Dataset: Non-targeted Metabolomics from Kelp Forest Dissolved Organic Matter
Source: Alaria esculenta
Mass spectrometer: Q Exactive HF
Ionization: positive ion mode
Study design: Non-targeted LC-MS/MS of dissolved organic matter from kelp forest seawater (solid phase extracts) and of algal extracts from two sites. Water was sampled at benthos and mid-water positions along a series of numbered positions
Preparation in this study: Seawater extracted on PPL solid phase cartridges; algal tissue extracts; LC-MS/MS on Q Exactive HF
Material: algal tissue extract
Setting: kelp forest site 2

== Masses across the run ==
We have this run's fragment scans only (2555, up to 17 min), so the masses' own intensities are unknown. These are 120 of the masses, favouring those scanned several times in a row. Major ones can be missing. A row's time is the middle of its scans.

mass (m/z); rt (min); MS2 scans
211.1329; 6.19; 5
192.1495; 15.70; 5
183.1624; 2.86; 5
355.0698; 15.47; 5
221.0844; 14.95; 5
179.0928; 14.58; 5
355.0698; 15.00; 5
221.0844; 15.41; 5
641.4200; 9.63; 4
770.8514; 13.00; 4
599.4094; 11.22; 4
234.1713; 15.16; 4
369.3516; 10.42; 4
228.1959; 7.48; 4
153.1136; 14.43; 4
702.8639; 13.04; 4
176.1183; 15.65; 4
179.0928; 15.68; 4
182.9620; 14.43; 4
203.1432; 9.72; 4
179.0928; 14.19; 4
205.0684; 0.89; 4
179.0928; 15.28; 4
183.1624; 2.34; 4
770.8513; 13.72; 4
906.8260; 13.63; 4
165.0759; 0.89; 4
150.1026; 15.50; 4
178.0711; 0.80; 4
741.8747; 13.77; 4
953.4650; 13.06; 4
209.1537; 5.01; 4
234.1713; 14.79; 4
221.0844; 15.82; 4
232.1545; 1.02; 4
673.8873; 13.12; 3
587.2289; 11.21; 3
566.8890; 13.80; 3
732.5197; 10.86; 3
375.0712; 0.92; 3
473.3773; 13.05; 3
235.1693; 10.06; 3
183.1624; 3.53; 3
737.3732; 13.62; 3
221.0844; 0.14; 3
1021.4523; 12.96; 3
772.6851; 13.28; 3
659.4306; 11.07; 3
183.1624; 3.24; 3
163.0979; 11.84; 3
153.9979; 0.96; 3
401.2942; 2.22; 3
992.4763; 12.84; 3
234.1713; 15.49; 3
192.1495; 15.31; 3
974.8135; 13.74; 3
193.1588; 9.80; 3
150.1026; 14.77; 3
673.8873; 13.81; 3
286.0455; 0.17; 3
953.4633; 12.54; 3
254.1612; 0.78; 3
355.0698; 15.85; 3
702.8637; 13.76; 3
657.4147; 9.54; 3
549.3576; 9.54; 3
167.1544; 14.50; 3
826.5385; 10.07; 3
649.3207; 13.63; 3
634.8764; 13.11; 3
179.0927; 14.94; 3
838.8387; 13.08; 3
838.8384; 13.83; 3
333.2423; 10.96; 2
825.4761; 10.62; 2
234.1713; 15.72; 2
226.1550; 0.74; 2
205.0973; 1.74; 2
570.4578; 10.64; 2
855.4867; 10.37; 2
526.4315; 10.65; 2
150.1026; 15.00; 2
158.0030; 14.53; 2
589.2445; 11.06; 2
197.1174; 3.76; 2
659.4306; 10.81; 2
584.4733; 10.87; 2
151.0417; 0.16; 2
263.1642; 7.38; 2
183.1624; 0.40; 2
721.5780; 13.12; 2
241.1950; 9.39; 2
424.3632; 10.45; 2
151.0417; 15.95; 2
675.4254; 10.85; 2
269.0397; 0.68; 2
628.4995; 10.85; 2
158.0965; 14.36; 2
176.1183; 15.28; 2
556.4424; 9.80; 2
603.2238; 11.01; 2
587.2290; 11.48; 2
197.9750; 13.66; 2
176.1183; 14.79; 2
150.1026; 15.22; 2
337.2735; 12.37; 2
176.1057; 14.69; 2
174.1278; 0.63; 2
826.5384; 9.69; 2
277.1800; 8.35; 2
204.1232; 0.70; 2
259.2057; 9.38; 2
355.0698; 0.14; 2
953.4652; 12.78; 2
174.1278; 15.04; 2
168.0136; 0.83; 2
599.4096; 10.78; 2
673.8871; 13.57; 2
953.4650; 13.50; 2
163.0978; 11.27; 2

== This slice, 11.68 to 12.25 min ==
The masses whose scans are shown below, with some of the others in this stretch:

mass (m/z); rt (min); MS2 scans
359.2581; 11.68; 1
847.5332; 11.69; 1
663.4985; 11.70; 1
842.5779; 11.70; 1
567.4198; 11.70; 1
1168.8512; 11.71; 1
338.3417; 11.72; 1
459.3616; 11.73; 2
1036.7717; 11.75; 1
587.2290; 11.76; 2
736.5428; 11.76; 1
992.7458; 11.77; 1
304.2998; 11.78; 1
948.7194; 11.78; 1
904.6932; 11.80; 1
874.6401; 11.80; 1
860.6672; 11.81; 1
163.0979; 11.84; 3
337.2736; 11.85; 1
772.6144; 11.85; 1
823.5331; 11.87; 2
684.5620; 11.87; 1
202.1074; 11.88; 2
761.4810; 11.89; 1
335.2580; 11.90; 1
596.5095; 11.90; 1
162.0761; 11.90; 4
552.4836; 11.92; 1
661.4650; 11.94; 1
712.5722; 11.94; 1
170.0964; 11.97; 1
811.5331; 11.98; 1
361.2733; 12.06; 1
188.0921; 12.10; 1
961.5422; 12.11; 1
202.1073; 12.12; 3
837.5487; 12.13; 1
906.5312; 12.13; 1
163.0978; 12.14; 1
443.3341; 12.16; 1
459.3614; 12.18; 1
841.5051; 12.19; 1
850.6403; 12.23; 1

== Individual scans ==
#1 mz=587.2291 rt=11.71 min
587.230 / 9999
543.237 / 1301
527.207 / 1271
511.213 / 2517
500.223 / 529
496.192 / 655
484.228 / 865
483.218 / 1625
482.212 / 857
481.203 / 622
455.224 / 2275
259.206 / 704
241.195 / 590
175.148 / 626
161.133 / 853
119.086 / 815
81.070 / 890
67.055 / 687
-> Tentative composition C35H31N4O5+. A better scan would help confirm this. Confidence 0.73.
Possible structures for C35H30N4O5 [M+H]+ (probability):
- C=CC1=C(C)c2cc3[nH]c(c(C=CC(=O)O)c3C)c3c4nc(cc5[nH]c(cc1n2)c(C)c5C=C)C(C)=C4C(=O)C3C(=O)OC 0.27
- something else 0.73

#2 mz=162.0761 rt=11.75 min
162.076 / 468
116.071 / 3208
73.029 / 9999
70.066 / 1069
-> The ion is C6H12NO4+. Confidence 0.99.

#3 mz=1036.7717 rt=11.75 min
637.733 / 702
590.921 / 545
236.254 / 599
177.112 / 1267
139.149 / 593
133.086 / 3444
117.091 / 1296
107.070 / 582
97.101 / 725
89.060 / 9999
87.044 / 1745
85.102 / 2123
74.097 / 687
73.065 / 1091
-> C52H110NO18+; most likely C52H106O18 as [M+NH4]+. No structure assigned. Confidence 0.81.
Possible structures for C52H106O18 [M+NH4]+ (probability):
- CCCCCCCCCCCCCCCCCCOCCOCCOCCOCCOCCOCCOCCOCCOCCOCCOCCOCCOCCOCCOCCOCCOCCO 0.48
- something else 0.52

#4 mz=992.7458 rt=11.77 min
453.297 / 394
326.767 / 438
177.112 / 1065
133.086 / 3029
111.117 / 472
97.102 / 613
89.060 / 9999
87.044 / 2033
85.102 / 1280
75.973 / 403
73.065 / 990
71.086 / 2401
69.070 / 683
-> Tentatively CCCCCCCCCCCCCCCCCCOCCOCCOCCOCCOCCOCCOCCOCCOCCOCCOCCOCCOCCOCCOCCOCCO or a related isomer (C50H102O17, [M+NH4]+). Confidence 0.52.
Possible structures for C50H102O17 [M+NH4]+ (probability):
- CCCCCCCCCCCCCCCCCCOCCOCCOCCOCCOCCOCCOCCOCCOCCOCCOCCOCCOCCOCCOCCOCCO 0.40
- CC(C)CCCCCCCCCCCCCCCOCCOCCOCCOCCOCCOCCOCCOCCOCCOCCOCCOCCOCCOCCOCCOCCO 0.07
- something else 0.53

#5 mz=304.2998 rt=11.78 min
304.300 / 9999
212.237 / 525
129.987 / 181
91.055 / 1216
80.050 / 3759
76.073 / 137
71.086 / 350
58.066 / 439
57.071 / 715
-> Likely Benzododecinium, CCCCCCCCCCCC[N+](C)(C)Cc1ccccc1 or a close isomer (C21H38N, [M]+). Confidence 0.71.

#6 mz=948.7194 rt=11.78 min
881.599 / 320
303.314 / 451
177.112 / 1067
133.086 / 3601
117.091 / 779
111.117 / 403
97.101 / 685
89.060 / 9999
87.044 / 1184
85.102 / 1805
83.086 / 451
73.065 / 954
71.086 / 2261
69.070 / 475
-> C48H102NO16+; most likely C48H98O16 as [M+NH4]+. No structure assigned. Confidence 0.86.
Possible structures for C48H98O16 [M+NH4]+ (probability):
- CCCCCCCCCCCCCCCCCCOCCOCCOCCOCCOCCOCCOCCOCCOCCOCCOCCOCCOCCOCCOCCO 0.48
- something else 0.52

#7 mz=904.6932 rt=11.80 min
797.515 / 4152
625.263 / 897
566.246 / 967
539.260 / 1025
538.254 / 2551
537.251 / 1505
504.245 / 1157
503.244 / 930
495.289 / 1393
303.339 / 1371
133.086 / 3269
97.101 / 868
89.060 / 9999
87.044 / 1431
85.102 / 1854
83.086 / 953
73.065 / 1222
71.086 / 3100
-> C46H98NO15+; most likely C46H94O15 as [M+NH4]+. No structure assigned. Confidence 0.87. Likely class: Organooxygen compounds.
Possible structures for C46H94O15 [M+NH4]+ (probability):
- CCCCCCCCCCCCCCCCCCOCCOCCOCCOCCOCCOCCOCCOCCOCCOCCOCCOCCOCCOCCO 0.49
- something else 0.51

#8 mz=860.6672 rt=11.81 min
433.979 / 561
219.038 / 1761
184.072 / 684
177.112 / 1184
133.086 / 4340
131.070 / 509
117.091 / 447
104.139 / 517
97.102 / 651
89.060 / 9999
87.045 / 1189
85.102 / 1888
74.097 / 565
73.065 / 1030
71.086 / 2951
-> Tentatively CCCCCCCCCCCCCCCCCCOCCOCCOCCOCCOCCOCCOCCOCCOCCOCCOCCOCCOCCO or a related isomer (C44H90O14, [M+NH4]+). Confidence 0.52.

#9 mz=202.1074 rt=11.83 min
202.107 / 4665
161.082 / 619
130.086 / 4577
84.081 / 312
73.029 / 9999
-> The ion is C9H16NO4+. Confidence 0.99. Likely class: Carboxylic acids and derivatives.

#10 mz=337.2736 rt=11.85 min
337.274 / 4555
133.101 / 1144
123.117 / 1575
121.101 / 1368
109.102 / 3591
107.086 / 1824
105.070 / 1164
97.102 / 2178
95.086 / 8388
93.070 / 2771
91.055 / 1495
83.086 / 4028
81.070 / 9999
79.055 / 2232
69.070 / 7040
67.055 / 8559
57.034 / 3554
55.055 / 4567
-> A weak lead: MG 18:2, C21H38O4, [M+H-H2O]+. Confidence 0.62.

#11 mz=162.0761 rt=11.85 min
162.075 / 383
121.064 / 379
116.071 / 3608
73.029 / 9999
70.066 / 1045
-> The ion is C6H12NO4+. Confidence 0.99.

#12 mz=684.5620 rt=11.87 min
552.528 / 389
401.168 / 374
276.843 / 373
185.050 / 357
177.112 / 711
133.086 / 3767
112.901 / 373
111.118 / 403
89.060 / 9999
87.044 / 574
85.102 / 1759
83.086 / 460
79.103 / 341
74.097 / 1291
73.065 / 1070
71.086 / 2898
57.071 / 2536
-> Tentatively CCCCCCCCCCCCCCCCCCOCCOCCOCCOCCOCCOCCOCCOCCOCCO or a related isomer (C36H74O10, [M+NH4]+). Confidence 0.53. Likely class: Organooxygen compounds.

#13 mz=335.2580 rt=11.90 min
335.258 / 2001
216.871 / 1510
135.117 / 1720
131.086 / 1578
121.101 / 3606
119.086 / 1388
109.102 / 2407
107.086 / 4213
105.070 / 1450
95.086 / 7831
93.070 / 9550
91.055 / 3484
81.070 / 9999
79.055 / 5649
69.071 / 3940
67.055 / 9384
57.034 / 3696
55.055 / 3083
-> A weak lead: MG 18:3, C21H36O4, [M+H-H2O]+. Confidence 0.69.

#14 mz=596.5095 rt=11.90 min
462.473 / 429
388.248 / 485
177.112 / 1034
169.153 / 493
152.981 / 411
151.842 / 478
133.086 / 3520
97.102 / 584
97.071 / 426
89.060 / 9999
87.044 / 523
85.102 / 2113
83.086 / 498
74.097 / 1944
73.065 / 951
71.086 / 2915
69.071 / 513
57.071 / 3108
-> C32H70NO8+; most likely C32H66O8 as [M+NH4]+. No structure assigned. Confidence 0.84. Likely class: Organooxygen compounds.
Possible structures for C32H66O8 [M+NH4]+ (probability):
- CCCCCCCCCCCCCCCCCCOCCOCCOCCOCCOCCOCCOCCO 0.49
- something else 0.51

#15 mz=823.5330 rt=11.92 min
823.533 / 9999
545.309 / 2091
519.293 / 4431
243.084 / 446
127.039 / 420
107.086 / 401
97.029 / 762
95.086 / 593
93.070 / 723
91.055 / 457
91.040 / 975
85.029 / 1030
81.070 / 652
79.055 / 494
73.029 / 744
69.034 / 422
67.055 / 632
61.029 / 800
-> Tentative composition C47H76NaO10+. Confidence 0.67.

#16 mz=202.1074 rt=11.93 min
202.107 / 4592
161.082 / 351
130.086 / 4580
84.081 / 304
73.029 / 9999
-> The ion is C9H16NO4+. Confidence 0.99. Likely class: Carboxylic acids and derivatives.

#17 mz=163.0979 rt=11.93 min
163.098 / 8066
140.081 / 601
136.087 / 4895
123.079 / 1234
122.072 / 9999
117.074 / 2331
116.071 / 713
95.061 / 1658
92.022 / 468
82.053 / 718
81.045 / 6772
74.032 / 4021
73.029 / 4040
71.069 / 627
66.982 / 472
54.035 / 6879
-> The ion is C8H11N4+. Confidence 1.00.

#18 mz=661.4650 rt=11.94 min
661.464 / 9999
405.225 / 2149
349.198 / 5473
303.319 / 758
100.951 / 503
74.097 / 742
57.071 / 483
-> The ion is C37H66NaO8+.

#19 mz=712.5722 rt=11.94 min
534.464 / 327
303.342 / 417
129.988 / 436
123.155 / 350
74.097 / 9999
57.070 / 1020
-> Small ions: 74.097 C4H12N+, 57.070 C4H9+. No confident formula. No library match.

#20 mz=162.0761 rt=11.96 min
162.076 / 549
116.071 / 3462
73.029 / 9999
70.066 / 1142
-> The ion is C6H12NO4+. Confidence 0.99.

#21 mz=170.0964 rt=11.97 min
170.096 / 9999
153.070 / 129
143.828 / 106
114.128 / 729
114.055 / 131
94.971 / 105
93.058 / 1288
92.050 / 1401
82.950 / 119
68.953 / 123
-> The ion is C12H12N+. Confidence 1.00. Likely class: Benzene and substituted derivatives.

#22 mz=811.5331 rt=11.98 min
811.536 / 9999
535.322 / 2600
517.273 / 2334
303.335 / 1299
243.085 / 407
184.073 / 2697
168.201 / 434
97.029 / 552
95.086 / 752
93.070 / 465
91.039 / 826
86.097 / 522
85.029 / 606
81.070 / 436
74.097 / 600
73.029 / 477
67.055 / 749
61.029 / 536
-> Small ions: 95.086 C7H11+, 91.039 C3H7O3+, 85.029 C4H5O2+, 74.097 C4H12N+, 67.055 C5H7+. No confident formula. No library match.

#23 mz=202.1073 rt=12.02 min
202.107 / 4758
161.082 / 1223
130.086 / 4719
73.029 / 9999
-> The ion is C9H16NO4+. Confidence 0.99. Likely class: Carboxylic acids and derivatives.

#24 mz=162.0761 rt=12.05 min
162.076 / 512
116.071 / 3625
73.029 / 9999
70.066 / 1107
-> The ion is C6H12NO4+. Confidence 0.99.

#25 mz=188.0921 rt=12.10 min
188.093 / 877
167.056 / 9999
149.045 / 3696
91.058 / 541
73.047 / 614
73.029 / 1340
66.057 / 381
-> Likely siloxane background ion. Confidence 0.95.

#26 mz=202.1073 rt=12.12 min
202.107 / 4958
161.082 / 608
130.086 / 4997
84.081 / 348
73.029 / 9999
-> The ion is C9H16NO4+. Confidence 0.99. Likely class: Carboxylic acids and derivatives.

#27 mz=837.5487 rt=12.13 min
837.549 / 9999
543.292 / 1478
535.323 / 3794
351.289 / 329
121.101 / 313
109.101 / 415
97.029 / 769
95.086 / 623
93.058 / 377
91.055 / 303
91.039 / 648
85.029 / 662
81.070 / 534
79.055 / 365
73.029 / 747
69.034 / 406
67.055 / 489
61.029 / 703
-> Small ions: 97.029 C5H5O2+, 91.039 C3H7O3+, 85.029 C4H5O2+, 73.029 C3H5O2+, 61.029 C2H5O2+. No confident formula. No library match.

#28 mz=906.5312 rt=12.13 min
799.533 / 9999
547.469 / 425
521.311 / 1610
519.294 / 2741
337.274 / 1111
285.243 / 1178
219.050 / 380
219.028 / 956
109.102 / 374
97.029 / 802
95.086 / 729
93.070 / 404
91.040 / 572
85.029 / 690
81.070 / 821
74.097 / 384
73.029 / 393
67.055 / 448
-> Small ions: 97.029 C5H5O2+, 95.086 C7H11+, 85.029 C4H5O2+, 81.070 C6H9+. No confident formula. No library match.

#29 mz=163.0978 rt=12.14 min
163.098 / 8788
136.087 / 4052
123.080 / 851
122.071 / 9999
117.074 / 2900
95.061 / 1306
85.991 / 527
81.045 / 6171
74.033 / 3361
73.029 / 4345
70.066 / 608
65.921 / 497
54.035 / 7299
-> The ion is C8H11N4+. Confidence 0.99.

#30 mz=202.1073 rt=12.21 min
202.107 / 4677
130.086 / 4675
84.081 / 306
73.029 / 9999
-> The ion is C9H16NO4+. Confidence 0.99. Likely class: Carboxylic acids and derivatives.

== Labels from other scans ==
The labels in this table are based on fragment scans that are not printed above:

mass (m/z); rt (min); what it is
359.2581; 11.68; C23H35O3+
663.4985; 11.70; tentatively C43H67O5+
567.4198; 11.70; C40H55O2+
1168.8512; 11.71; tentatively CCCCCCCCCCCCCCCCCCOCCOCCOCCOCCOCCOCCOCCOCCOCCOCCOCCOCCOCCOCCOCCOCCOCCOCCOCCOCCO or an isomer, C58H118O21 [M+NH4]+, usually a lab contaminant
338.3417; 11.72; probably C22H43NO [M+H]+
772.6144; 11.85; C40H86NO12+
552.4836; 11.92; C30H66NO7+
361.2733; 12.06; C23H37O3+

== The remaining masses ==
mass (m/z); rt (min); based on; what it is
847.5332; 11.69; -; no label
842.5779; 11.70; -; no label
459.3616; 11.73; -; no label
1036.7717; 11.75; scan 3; probably C52H106O18 [M+NH4]+
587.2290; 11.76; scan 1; tentatively C35H31N4O5+
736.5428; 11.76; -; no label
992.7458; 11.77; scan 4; tentatively CCCCCCCCCCCCCCCCCCOCCOCCOCCOCCOCCOCCOCCOCCOCCOCCOCCOCCOCCOCCOCCOCCO or an isomer, C50H102O17 [M+NH4]+, usually a lab contaminant
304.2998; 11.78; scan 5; likely Benzododecinium or an isomer, C21H38N [M]+, usually a lab contaminant
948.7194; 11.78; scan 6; probably C48H98O16 [M+NH4]+
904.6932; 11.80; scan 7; probably C46H94O15 [M+NH4]+
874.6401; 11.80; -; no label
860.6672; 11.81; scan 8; tentatively CCCCCCCCCCCCCCCCCCOCCOCCOCCOCCOCCOCCOCCOCCOCCOCCOCCOCCOCCO or an isomer, C44H90O14 [M+NH4]+, usually a lab contaminant
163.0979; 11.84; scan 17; C8H11N4+
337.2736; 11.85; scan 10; tentatively MG 18:2, C21H38O4 [M+H-H2O]+
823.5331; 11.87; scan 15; tentatively C47H76NaO10+
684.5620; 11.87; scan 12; tentatively CCCCCCCCCCCCCCCCCCOCCOCCOCCOCCOCCOCCOCCOCCOCCO or an isomer, C36H74O10 [M+NH4]+, usually a lab contaminant
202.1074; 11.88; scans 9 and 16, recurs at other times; C9H16NO4+ (perhaps background, or a peak's tail)
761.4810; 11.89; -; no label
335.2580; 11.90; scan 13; tentatively MG 18:3, C21H36O4 [M+H-H2O]+
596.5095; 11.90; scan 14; probably C32H66O8 [M+NH4]+
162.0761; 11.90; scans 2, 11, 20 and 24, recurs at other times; C6H12NO4+ (perhaps background, or a peak's tail)
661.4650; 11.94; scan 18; probably C37H66NaO8+
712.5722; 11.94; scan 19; no label
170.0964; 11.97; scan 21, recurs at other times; C12H12N+ (perhaps background, or a peak's tail)
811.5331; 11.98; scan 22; no label
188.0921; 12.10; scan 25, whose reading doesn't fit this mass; no label
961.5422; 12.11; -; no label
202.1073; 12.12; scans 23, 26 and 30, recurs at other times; C9H16NO4+ (perhaps background, or a peak's tail)
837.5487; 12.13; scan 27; no label
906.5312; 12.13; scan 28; no label
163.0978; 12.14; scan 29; C8H11N4+
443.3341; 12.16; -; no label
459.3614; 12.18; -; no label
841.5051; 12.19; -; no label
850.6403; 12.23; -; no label